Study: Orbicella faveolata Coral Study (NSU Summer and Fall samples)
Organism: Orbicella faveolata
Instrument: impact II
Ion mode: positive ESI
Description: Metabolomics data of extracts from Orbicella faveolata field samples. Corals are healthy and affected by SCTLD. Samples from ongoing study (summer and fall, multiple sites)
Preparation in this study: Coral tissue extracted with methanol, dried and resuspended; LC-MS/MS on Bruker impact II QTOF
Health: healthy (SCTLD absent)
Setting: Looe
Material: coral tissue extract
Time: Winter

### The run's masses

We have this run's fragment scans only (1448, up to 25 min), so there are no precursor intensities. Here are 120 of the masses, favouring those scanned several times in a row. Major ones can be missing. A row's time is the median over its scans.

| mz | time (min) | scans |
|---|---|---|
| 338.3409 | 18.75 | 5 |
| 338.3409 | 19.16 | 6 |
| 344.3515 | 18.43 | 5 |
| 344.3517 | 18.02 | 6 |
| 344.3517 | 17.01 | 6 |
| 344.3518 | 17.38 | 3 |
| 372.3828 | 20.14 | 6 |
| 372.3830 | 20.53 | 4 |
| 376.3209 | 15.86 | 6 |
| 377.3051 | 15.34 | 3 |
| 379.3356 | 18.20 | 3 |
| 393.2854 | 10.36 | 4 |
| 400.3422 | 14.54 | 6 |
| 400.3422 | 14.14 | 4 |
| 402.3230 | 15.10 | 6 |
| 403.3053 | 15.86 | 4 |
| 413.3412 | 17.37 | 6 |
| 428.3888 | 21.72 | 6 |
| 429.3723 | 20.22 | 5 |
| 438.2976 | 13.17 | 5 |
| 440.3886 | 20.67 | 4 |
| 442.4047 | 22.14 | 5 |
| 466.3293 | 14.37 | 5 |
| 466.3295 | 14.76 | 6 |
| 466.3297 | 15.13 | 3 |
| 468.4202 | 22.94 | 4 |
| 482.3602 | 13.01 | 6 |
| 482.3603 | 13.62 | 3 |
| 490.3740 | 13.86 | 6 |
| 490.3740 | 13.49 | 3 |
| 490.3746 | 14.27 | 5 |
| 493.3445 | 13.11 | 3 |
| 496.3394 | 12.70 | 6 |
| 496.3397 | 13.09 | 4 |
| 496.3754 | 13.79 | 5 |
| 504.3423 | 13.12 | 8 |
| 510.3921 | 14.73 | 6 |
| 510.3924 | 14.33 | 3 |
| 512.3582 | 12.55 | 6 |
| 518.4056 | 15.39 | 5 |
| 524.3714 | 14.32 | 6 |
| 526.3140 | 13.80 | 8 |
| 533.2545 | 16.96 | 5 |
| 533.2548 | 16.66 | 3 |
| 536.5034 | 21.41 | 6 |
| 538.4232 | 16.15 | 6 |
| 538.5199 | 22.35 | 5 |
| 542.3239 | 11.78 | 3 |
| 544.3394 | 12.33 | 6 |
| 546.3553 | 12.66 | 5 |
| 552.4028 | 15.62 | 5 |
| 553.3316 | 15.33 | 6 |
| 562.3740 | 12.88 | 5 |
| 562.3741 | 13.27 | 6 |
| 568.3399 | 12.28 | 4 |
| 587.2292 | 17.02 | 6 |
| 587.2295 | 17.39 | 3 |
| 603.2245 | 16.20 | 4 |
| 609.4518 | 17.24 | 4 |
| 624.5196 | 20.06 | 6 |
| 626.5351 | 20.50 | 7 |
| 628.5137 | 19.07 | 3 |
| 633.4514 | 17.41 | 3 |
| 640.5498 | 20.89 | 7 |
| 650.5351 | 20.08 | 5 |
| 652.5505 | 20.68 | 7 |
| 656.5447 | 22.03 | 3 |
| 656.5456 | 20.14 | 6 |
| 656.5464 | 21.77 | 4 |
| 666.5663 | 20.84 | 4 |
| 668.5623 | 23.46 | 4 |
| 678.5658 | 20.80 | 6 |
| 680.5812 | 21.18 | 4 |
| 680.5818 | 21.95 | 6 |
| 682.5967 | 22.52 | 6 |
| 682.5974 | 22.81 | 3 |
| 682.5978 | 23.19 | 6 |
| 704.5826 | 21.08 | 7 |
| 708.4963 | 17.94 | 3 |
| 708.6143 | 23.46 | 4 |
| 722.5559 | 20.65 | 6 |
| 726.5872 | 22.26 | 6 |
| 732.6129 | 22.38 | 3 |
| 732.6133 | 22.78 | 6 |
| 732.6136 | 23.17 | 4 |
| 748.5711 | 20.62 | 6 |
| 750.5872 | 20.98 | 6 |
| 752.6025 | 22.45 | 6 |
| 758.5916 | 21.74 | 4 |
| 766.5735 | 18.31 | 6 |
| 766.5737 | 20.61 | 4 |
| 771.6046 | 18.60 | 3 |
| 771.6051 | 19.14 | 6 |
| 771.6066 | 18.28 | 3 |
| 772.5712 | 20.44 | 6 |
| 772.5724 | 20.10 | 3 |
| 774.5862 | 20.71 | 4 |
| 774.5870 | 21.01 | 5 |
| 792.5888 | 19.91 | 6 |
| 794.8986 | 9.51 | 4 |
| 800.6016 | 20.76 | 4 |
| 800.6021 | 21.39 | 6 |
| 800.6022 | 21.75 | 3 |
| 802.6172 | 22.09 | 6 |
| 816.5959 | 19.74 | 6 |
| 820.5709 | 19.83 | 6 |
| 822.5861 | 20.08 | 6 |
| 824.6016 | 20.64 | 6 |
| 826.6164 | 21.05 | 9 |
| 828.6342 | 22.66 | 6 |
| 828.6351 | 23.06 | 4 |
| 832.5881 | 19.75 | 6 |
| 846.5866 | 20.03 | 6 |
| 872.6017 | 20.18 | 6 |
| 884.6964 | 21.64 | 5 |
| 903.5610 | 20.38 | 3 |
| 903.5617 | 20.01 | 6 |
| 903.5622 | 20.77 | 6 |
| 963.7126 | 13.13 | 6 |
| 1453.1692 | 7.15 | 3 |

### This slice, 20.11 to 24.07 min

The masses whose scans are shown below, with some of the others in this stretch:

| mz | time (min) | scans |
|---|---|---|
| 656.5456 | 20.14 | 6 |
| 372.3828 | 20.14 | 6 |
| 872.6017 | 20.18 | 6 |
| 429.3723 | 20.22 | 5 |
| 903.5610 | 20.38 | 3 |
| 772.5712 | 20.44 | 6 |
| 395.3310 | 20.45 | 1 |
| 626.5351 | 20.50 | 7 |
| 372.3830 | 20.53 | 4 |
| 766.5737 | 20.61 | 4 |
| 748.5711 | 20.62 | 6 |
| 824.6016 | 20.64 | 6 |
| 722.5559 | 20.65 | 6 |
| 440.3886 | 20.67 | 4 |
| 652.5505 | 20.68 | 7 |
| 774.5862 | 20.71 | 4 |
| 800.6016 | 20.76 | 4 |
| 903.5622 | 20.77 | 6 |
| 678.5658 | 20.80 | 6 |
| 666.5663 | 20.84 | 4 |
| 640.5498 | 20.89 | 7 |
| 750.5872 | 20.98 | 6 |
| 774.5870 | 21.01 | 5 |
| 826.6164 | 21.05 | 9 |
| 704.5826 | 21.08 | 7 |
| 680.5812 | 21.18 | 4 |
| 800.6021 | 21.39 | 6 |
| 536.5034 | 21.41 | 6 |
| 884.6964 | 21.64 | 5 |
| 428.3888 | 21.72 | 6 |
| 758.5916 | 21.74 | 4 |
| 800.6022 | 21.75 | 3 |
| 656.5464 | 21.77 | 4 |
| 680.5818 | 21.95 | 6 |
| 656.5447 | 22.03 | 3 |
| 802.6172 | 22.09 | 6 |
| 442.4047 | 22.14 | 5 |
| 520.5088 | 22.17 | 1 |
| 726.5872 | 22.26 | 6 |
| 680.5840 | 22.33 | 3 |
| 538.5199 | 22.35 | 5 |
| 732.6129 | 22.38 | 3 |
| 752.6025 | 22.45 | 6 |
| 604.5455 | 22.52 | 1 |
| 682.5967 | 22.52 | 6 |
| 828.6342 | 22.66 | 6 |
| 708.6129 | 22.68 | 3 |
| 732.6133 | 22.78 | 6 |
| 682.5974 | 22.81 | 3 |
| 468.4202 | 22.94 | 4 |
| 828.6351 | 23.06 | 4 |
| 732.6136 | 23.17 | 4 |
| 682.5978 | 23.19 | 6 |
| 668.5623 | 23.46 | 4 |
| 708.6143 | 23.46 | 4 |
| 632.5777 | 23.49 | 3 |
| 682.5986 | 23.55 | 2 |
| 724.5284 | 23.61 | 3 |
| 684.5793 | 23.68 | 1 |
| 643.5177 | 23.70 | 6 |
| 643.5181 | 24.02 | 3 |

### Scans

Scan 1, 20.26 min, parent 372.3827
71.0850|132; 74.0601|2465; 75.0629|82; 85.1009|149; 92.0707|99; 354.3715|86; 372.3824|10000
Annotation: Ion C23H50NO2+, likely [M+H]+ of C23H49NO2; structure open. (p = 0.99).
Assigned peaks: m/z 71.0850 C5H11+ | m/z 74.0601 C3H8NO+ | m/z 85.1009 C6H13+ | m/z 92.0707 C3H10NO2+ | m/z 372.3824 C23H50NO2+ precursor

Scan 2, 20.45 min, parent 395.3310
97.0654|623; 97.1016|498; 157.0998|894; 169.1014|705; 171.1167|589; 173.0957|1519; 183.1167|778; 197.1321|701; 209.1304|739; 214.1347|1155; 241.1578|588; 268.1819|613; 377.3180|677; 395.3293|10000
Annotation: Ion C28H43O+, likely [M+H]+ of C28H42O; structure open. (p = 0.78). Likely class: Steroids and steroid derivatives.
Candidates for C28H42O [M+H]+, with the chance of each: CC(C)C(C)CCC(C)C1CCC2=C3C=CC4=CC(=O)CCC4(C)C3CCC21C, p=0.29 | Cc1c2c(cc3c1CCC1(C)C3CCC1C(C)CCC(C)C(C)C)CCC(=O)C2, p=0.20 | Cc1c2c(cc3c1CCC1(C)C3C(=O)CC1C(C)CCC(C)C(C)C)CCCC2, p=0.03 | none of these, p=0.48
Assigned peaks: m/z 97.0654 C6H9O+ | m/z 97.1016 C7H13+ | m/z 169.1014 C13H13+ | m/z 171.1167 C13H15+ | m/z 173.0957 C12H13O+ | m/z 183.1167 C14H15+ | m/z 197.1321 C15H17+ | m/z 214.1347 C15H18O+• | m/z 241.1578 C17H21O+ | m/z 268.1819 C19H24O+• | m/z 395.3293 C28H43O+ precursor

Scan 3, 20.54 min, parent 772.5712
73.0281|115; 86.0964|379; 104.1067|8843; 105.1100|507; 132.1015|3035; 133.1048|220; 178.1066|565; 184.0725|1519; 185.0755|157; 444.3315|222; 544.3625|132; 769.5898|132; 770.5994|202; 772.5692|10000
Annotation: Ion C46H78NO8+, likely [M+H]+ of C46H77NO8; structure open. (p = 0.92). Likely class: Glycerolipids.
Assigned peaks: m/z 86.0964 C5H12N+ | m/z 104.1067 C5H14NO+ | m/z 132.1015 C6H14NO2+ | m/z 178.1066 C7H16NO4+ | m/z 772.5692 C46H78NO8+ precursor

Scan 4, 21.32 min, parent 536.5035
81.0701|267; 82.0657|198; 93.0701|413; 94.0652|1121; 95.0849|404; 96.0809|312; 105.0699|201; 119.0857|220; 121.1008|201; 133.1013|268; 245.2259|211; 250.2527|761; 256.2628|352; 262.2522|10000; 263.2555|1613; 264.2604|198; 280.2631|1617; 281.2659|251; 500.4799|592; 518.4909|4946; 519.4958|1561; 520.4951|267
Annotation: Ion C34H66NO3+, likely [M+H]+ of C34H65NO3; structure open. (p = 0.97). Likely class: Sphingolipids.
Assigned peaks: m/z 93.0701 C7H9+ | m/z 94.0652 C6H8N+ | m/z 95.0849 C7H11+ | m/z 250.2527 C17H32N+ | m/z 262.2522 C18H32N+ | m/z 280.2631 C18H34NO+ | m/z 500.4799 C34H62NO+ | m/z 518.4909 C34H64NO2+

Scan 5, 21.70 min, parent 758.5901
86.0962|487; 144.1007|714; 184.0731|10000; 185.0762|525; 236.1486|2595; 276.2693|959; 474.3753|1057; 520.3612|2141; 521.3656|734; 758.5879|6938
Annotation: Level 3: DGTS 36:5 | C46H79NO7 | [M+H]+.
Assigned peaks: m/z 236.1486 C10H22NO5+ | m/z 276.2693 C19H34N+ | m/z 520.3612 C30H50NO6+ | m/z 758.5879 C46H80NO7+ precursor

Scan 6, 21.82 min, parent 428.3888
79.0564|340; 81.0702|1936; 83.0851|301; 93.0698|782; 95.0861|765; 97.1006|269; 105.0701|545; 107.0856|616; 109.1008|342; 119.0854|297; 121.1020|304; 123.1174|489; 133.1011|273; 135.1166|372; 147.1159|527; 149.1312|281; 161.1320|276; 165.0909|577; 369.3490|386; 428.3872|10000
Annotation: Tentative composition C29H50NO+. A better scan would help confirm this. (p = 0.86).
Assigned peaks: m/z 81.0702 C6H9+ | m/z 83.0851 C6H11+ | m/z 93.0698 C7H9+ | m/z 95.0861 C7H11+ | m/z 97.1006 C7H13+ | m/z 105.0701 C8H9+ | m/z 107.0856 C8H11+ | m/z 109.1008 C8H13+ | m/z 119.0854 C9H11+ | m/z 121.1020 C9H13+ | m/z 123.1174 C9H15+ | m/z 133.1011 C10H13+ | m/z 135.1166 C10H15+ | m/z 147.1159 C11H15+ | m/z 161.1320 C12H17+ | m/z 428.3872 C29H50NO+ precursor

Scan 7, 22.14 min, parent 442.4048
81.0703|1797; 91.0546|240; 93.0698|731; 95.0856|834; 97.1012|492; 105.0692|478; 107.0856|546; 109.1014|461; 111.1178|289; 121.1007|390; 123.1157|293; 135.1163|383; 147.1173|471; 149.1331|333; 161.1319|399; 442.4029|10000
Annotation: Tentative composition C30H52NO+. (p = 0.88).
Assigned peaks: m/z 81.0703 C6H9+ | m/z 91.0546 C7H7+ | m/z 93.0698 C7H9+ | m/z 95.0856 C7H11+ | m/z 97.1012 C7H13+ | m/z 105.0692 C8H9+ | m/z 107.0856 C8H11+ | m/z 109.1014 C8H13+ | m/z 121.1007 C9H13+ | m/z 135.1163 C10H15+ | m/z 147.1173 C11H15+ | m/z 149.1331 C11H17+ | m/z 161.1319 C12H17+ | m/z 442.4029 C30H52NO+ precursor

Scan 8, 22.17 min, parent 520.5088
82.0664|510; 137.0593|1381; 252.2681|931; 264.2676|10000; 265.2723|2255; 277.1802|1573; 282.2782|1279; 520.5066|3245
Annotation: Composition C34H66NO2+; not identified further. (p = 1.00). Likely class: Sphingolipids.
Assigned peaks: m/z 137.0593 C8H9O2+ | m/z 252.2681 C17H34N+ | m/z 264.2676 C18H34N+ | m/z 282.2782 C18H36NO+ | m/z 520.5066 C34H66NO2+ precursor

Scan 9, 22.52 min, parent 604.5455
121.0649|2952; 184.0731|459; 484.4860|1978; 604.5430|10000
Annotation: Tentative composition C42H70NO+. (p = 0.61).
Assigned peaks: m/z 121.0649 C8H9O+ | m/z 484.4860 C34H62N+ | m/z 604.5430 C42H70NO+ precursor

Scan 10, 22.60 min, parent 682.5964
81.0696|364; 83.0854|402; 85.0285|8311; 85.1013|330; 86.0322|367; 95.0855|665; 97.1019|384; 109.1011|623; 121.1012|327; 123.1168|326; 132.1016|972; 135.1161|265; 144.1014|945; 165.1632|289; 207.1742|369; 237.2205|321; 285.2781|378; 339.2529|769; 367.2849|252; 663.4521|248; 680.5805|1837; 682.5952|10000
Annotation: Formula only (level 4): ion C41H80NO6+; adduct uncertain.
Assigned peaks: m/z 81.0696 C6H9+ | m/z 83.0854 C6H11+ | m/z 85.0285 C4H5O2+ | m/z 95.0855 C7H11+ | m/z 97.1019 C7H13+ | m/z 109.1011 C8H13+ | m/z 207.1742 C14H23O+ | m/z 285.2781 C18H37O2+ | m/z 339.2529 C20H35O4+ | m/z 682.5952 C41H80NO6+ precursor

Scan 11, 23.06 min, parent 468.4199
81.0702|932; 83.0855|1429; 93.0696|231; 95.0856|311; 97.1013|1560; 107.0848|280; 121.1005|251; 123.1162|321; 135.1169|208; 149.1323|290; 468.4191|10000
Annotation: Ion C32H54NO+; neutral C32H53NO, RDBE 7; structure open.
Assigned peaks: m/z 81.0702 C6H9+ | m/z 83.0855 C6H11+ | m/z 93.0696 C7H9+ | m/z 95.0856 C7H11+ | m/z 97.1013 C7H13+ | m/z 107.0848 C8H11+ | m/z 121.1005 C9H13+ | m/z 123.1162 C9H15+ | m/z 135.1169 C10H15+ | m/z 149.1323 C11H17+ | m/z 468.4191 C32H54NO+ precursor

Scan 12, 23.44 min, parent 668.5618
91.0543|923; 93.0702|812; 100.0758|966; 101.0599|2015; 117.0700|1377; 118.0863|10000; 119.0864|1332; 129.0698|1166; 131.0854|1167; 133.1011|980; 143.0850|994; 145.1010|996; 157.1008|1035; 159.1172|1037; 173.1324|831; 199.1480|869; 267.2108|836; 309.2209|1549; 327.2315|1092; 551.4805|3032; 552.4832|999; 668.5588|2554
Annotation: Ranked ion formulas (unconfirmed): C43H74NO4+, score 0.70. If C43H74NO4+: fragment formulas: 551.4805 C38H63O2+, 327.2315 C22H31O2+, 309.2209 C22H29O+, 267.2108 C20H27+, 199.1480 C15H19+, 173.1324 C13H17+, 159.1172 C12H15+, 157.1008 C12H13+, 145.1010 C11H13+, 143.0850 C11H11+, 133.1011 C10H13+, 131.0854 C10H11+, 129.0698 C10H9+, 119.0864 C9H11+, 117.0700 C9H9+, 101.0599 C5H9O2+, 93.0702 C7H9+, 91.0543 C7H7+.

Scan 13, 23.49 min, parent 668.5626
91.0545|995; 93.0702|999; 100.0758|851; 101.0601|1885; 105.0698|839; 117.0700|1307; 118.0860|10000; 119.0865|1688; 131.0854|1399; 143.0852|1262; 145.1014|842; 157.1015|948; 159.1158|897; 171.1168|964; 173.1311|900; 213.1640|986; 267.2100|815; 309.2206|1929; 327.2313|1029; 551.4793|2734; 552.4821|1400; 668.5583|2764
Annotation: Low-mass fragments fit 171.1168 C13H15+, 157.1015 C12H13+, 145.1014 C11H13+, 143.0852 C11H11+, 131.0854 C10H11+, 118.0860 C5H12NO2+, 117.0700 C9H9+, 105.0698 C8H9+, 101.0601 C5H9O2+, 100.0758 C5H10NO+, 93.0702 C7H9+, 91.0545 C7H7+.

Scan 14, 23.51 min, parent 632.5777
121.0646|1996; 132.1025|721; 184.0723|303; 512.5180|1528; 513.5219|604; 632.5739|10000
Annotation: Low-mass fragments fit 132.1025 C6H14NO2+, 121.0646 C8H9O+.

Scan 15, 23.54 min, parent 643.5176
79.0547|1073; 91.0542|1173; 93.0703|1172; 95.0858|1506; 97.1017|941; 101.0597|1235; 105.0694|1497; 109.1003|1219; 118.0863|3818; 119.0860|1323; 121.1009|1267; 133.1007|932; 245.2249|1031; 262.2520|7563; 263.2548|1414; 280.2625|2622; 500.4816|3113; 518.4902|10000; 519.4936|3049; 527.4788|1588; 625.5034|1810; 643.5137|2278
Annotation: Tentative composition C36H72N2O5P+. (p = 0.73).
Candidates for C36H71N2O5P [M+H]+, with the chance of each: CCCCCCCCCC=CCCC=CC(O)C(COP(=O)(O)CCN)NC(=O)CCCCCCCCCCCCCCC, p=0.33 | none of these, p=0.67
Assigned peaks: m/z 79.0547 C6H7+ | m/z 91.0542 C7H7+ | m/z 93.0703 C7H9+ | m/z 95.0858 C7H11+ | m/z 97.1017 C7H13+ | m/z 101.0597 C5H9O2+ | m/z 105.0694 C8H9+ | m/z 109.1003 C8H13+ | m/z 118.0863 C5H12NO2+ | m/z 119.0860 C9H11+ | m/z 121.1009 C9H13+ | m/z 133.1007 C10H13+ | m/z 262.2520 C18H32N+ | m/z 280.2625 C18H34NO+ | m/z 500.4816 C34H62NO+ | m/z 625.5034 C36H70N2O4P+ | m/z 643.5137 C36H72N2O5P+ precursor

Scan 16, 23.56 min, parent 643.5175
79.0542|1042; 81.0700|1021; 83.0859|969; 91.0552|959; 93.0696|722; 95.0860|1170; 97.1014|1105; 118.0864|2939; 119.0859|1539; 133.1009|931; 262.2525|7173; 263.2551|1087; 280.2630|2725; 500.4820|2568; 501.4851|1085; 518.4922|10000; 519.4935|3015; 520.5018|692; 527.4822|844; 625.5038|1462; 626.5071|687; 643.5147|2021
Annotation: Tentative composition C36H72N2O5P+. (p = 0.73).
Candidates for C36H71N2O5P [M+H]+, with the chance of each: CCCCCCCCCC=CCCC=CC(O)C(COP(=O)(O)CCN)NC(=O)CCCCCCCCCCCCCCC, p=0.33 | none of these, p=0.67
Assigned peaks: m/z 79.0542 C6H7+ | m/z 81.0700 C6H9+ | m/z 83.0859 C6H11+ | m/z 91.0552 C7H7+ | m/z 93.0696 C7H9+ | m/z 95.0860 C7H11+ | m/z 97.1014 C7H13+ | m/z 118.0864 C5H12NO2+ | m/z 119.0859 C9H11+ | m/z 133.1009 C10H13+ | m/z 262.2525 C18H32N+ | m/z 280.2630 C18H34NO+ | m/z 500.4820 C34H62NO+ | m/z 518.4922 C34H64NO2+ | m/z 625.5038 C36H70N2O4P+ | m/z 643.5147 C36H72N2O5P+ precursor

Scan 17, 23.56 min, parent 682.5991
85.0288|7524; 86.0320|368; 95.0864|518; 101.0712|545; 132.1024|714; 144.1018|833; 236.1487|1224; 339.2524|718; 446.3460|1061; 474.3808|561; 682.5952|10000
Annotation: Ranked ion formulas (unconfirmed): C41H80NO6+, score 0.74. If C41H80NO6+: assigned ions: 474.3808 C26H52NO6+, 446.3460 C24H48NO6+, 339.2524 C20H35O4+, 236.1487 C10H22NO5+, 95.0864 C7H11+, 85.0288 C4H5O2+.

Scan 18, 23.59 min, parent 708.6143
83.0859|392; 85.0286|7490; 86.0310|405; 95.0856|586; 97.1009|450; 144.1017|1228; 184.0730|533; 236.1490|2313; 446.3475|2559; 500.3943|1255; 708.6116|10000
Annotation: Ranked ion formulas (unconfirmed): C43H82NO6+, score 0.78. If C43H82NO6+: assigned product ions: 500.3943 C28H54NO6+, 446.3475 C24H48NO6+, 236.1490 C10H22NO5+, 97.1009 C7H13+, 95.0856 C7H11+, 85.0286 C4H5O2+, 83.0859 C6H11+.

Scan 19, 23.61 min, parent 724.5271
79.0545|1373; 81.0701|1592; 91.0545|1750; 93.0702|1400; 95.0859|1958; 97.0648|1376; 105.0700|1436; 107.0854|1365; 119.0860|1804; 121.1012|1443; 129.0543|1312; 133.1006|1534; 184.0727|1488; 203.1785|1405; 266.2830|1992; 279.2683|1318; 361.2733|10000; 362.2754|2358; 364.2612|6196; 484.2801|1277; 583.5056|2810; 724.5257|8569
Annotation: Composition C41H75NO7P+; not identified further. (p = 1.00). Likely class: Glycerophospholipids.
Assigned peaks: m/z 79.0545 C6H7+ | m/z 81.0701 C6H9+ | m/z 91.0545 C7H7+ | m/z 93.0702 C7H9+ | m/z 95.0859 C7H11+ | m/z 97.0648 C6H9O+ | m/z 105.0700 C8H9+ | m/z 107.0854 C8H11+ | m/z 119.0860 C9H11+ | m/z 121.1012 C9H13+ | m/z 129.0543 C6H9O3+ | m/z 133.1006 C10H13+ | m/z 203.1785 C15H23+ | m/z 266.2830 C18H36N+ | m/z 279.2683 C19H35O+ | m/z 361.2733 C23H37O3+ | m/z 364.2612 C18H39NO4P+ | m/z 484.2801 C25H43NO6P+ | m/z 583.5056 C39H67O3+ | m/z 724.5257 C41H75NO7P+ precursor

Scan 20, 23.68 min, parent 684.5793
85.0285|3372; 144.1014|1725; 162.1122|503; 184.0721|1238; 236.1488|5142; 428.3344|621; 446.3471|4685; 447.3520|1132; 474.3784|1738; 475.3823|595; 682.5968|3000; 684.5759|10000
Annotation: Lipid: DGTS 30:0 (C40H77NO7, [M+H]+).
Assigned peaks: m/z 85.0285 C4H5O2+ | m/z 144.1014 C7H14NO2+ | m/z 162.1122 C7H16NO3+ | m/z 236.1488 C10H22NO5+ | m/z 446.3471 C24H48NO6+ | m/z 474.3784 C26H52NO6+ | m/z 684.5759 C40H78NO7+ precursor

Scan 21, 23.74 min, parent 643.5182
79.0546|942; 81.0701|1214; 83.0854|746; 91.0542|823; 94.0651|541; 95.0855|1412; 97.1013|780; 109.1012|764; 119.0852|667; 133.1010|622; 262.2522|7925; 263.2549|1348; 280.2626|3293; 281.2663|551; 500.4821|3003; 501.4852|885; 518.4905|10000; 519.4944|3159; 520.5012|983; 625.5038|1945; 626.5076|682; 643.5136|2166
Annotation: Ion C36H72N2O5P+, likely [M+H]+ of C36H71N2O5P; structure open. (p = 0.70).
Candidates for C36H71N2O5P [M+H]+, with the chance of each: CCCCCCCCCC=CCCC=CC(O)C(COP(=O)(O)CCN)NC(=O)CCCCCCCCCCCCCCC, p=0.34 | none of these, p=0.66
Assigned peaks: m/z 79.0546 C6H7+ | m/z 81.0701 C6H9+ | m/z 83.0854 C6H11+ | m/z 91.0542 C7H7+ | m/z 94.0651 C6H8N+ | m/z 95.0855 C7H11+ | m/z 97.1013 C7H13+ | m/z 109.1012 C8H13+ | m/z 119.0852 C9H11+ | m/z 133.1010 C10H13+ | m/z 262.2522 C18H32N+ | m/z 280.2626 C18H34NO+ | m/z 500.4821 C34H62NO+ | m/z 518.4905 C34H64NO2+ | m/z 625.5038 C36H70N2O4P+ | m/z 643.5136 C36H72N2O5P+ precursor

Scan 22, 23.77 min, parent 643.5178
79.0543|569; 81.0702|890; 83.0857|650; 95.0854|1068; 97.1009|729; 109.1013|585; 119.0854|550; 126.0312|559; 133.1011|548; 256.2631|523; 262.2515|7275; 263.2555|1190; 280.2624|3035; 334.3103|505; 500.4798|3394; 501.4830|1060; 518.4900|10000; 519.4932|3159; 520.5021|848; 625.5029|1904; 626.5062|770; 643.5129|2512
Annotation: Ion C36H72N2O5P+, likely [M+H]+ of C36H71N2O5P; structure open.

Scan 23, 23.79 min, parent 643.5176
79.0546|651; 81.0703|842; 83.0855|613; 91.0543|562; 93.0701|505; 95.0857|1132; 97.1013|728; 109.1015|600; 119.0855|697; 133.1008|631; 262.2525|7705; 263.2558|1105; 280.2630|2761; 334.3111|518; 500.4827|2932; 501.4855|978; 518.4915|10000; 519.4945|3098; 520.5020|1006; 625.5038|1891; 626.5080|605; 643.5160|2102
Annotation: Ion C36H72N2O5P+, likely [M+H]+ of C36H71N2O5P; structure open. (p = 0.70).
Candidates for C36H71N2O5P [M+H]+, with the chance of each: CCCCCCCCCC=CCCC=CC(O)C(COP(=O)(O)CCN)NC(=O)CCCCCCCCCCCCCCC, p=0.34 | none of these, p=0.66
Assigned peaks: m/z 79.0546 C6H7+ | m/z 81.0703 C6H9+ | m/z 83.0855 C6H11+ | m/z 91.0543 C7H7+ | m/z 93.0701 C7H9+ | m/z 95.0857 C7H11+ | m/z 97.1013 C7H13+ | m/z 109.1015 C8H13+ | m/z 119.0855 C9H11+ | m/z 133.1008 C10H13+ | m/z 262.2525 C18H32N+ | m/z 280.2630 C18H34NO+ | m/z 334.3111 C22H40NO+ | m/z 500.4827 C34H62NO+ | m/z 518.4915 C34H64NO2+ | m/z 625.5038 C36H70N2O4P+ | m/z 643.5160 C36H72N2O5P+ precursor

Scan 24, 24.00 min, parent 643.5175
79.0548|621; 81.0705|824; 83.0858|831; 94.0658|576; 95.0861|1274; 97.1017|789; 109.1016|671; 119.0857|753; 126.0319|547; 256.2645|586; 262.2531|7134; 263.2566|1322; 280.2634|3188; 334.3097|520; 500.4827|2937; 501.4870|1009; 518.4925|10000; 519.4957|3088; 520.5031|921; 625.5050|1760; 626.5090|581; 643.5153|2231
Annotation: Ion C36H72N2O5P+, likely [M+H]+ of C36H71N2O5P; structure open. (p = 0.70).
Candidates for C36H71N2O5P [M+H]+, with the chance of each: CCCCCCCCCC=CCCC=CC(O)C(COP(=O)(O)CCN)NC(=O)CCCCCCCCCCCCCCC, p=0.34 | none of these, p=0.66
Assigned peaks: m/z 79.0548 C6H7+ | m/z 81.0705 C6H9+ | m/z 83.0858 C6H11+ | m/z 94.0658 C6H8N+ | m/z 95.0861 C7H11+ | m/z 97.1017 C7H13+ | m/z 109.1016 C8H13+ | m/z 119.0857 C9H11+ | m/z 126.0319 C2H9NO3P+ | m/z 256.2645 C16H34NO+ | m/z 262.2531 C18H32N+ | m/z 280.2634 C18H34NO+ | m/z 334.3097 C22H40NO+ | m/z 500.4827 C34H62NO+ | m/z 518.4925 C34H64NO2+ | m/z 625.5050 C36H70N2O4P+ | m/z 643.5153 C36H72N2O5P+ precursor

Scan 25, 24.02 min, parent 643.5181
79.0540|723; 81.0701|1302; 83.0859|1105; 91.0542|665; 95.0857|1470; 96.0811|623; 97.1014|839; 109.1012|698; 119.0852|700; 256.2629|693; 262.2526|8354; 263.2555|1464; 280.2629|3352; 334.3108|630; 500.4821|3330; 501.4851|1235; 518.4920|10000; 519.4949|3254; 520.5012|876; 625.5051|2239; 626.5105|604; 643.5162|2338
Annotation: Tentatively CCCCCCCCCC=CCCC=CC(O)C(COP(=O)(O)CCN)NC(=O)CCCCCCCCCCCCCCC or a related isomer (C36H71N2O5P, [M+H]+). (p = 0.63).
Assigned peaks: m/z 79.0540 C6H7+ | m/z 81.0701 C6H9+ | m/z 83.0859 C6H11+ | m/z 91.0542 C7H7+ | m/z 95.0857 C7H11+ | m/z 96.0811 C6H10N+ | m/z 97.1014 C7H13+ | m/z 109.1012 C8H13+ | m/z 119.0852 C9H11+ | m/z 256.2629 C16H34NO+ | m/z 262.2526 C18H32N+ | m/z 280.2629 C18H34NO+ | m/z 334.3108 C22H40NO+ | m/z 500.4821 C34H62NO+ | m/z 518.4920 C34H64NO2+ | m/z 625.5051 C36H70N2O4P+ | m/z 643.5162 C36H72N2O5P+ precursor

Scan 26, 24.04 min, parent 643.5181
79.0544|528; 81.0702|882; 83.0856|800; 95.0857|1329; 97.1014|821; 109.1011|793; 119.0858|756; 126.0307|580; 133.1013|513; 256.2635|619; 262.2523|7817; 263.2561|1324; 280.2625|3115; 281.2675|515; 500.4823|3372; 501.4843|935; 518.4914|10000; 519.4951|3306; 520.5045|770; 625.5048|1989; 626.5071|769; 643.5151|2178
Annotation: Ion C36H72N2O5P+, likely [M+H]+ of C36H71N2O5P; structure open. (p = 0.70).
Candidates for C36H71N2O5P [M+H]+, with the chance of each: CCCCCCCCCC=CCCC=CC(O)C(COP(=O)(O)CCN)NC(=O)CCCCCCCCCCCCCCC, p=0.34 | none of these, p=0.66
Assigned peaks: m/z 79.0544 C6H7+ | m/z 81.0702 C6H9+ | m/z 83.0856 C6H11+ | m/z 95.0857 C7H11+ | m/z 97.1014 C7H13+ | m/z 109.1011 C8H13+ | m/z 119.0858 C9H11+ | m/z 126.0307 C2H9NO3P+ | m/z 133.1013 C10H13+ | m/z 256.2635 C16H34NO+ | m/z 262.2523 C18H32N+ | m/z 280.2625 C18H34NO+ | m/z 500.4823 C34H62NO+ | m/z 518.4914 C34H64NO2+ | m/z 625.5048 C36H70N2O4P+ | m/z 643.5151 C36H72N2O5P+ precursor

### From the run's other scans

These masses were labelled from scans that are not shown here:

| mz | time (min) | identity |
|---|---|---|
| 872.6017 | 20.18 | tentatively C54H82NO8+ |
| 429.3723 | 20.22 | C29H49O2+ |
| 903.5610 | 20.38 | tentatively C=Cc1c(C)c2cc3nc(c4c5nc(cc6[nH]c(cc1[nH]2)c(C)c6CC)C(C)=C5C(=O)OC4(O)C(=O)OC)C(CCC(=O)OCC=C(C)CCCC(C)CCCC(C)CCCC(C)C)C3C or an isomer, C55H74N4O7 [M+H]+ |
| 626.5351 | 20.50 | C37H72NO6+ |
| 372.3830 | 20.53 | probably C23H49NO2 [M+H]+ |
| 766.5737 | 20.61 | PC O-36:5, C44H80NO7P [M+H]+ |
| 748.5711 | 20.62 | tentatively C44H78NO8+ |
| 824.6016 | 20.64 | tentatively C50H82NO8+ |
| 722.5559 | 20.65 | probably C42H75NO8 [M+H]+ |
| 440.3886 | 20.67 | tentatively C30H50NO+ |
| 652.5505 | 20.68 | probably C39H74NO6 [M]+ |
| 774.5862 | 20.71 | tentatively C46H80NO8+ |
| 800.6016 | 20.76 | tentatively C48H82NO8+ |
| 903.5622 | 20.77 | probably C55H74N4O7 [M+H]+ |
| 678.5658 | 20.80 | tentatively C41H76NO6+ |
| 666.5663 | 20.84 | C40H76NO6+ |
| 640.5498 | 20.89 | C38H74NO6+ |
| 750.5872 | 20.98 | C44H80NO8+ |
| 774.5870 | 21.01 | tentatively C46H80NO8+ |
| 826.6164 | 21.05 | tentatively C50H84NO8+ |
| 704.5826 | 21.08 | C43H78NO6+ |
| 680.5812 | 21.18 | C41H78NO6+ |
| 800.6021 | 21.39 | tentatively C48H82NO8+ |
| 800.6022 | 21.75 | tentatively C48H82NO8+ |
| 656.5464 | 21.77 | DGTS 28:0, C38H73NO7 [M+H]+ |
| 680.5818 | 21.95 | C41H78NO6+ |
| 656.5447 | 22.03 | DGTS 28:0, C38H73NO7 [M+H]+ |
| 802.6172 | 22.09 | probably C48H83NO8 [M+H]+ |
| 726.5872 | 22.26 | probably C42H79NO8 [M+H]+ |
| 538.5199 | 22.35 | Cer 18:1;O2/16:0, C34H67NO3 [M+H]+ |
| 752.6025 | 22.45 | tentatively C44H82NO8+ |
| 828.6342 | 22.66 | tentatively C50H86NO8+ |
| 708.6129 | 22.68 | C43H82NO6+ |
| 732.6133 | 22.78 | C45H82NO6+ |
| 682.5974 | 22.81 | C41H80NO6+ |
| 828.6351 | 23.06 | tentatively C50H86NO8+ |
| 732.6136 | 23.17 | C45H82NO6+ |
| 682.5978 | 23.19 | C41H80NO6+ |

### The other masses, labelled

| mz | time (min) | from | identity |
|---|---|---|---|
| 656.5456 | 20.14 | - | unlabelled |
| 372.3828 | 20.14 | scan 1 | probably C23H49NO2 [M+H]+ |
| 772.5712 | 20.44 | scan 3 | probably C46H77NO8 [M+H]+ |
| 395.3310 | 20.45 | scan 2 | probably C28H42O [M+H]+ |
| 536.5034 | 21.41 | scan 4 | probably C34H65NO3 [M+H]+ |
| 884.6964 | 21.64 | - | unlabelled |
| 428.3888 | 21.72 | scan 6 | tentatively C29H50NO+ |
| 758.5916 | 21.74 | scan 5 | DGTS 36:5, C46H79NO7 [M+H]+ |
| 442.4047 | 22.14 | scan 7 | tentatively C30H52NO+ |
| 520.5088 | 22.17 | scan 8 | C34H66NO2+ |
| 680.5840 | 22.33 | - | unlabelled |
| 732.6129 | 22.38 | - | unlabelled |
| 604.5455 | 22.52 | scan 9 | tentatively C42H70NO+ |
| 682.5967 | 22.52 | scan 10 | C41H80NO6+ |
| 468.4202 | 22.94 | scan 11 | C32H54NO+ |
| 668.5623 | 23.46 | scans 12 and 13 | unlabelled |
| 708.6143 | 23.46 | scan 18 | unlabelled |
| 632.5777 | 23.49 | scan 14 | unlabelled |
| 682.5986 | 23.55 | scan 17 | unlabelled |
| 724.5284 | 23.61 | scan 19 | C41H75NO7P+ |
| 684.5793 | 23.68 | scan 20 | DGTS 30:0, C40H77NO7 [M+H]+ |
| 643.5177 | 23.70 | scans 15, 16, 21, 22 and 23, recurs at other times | probably C36H71N2O5P [M+H]+ (perhaps background, or a peak's tail) |
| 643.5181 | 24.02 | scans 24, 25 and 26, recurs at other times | tentatively CCCCCCCCCC=CCCC=CC(O)C(COP(=O)(O)CCN)NC(=O)CCCCCCCCCCCCCCC or an isomer, C36H71N2O5P [M+H]+ (perhaps background, or a peak's tail) |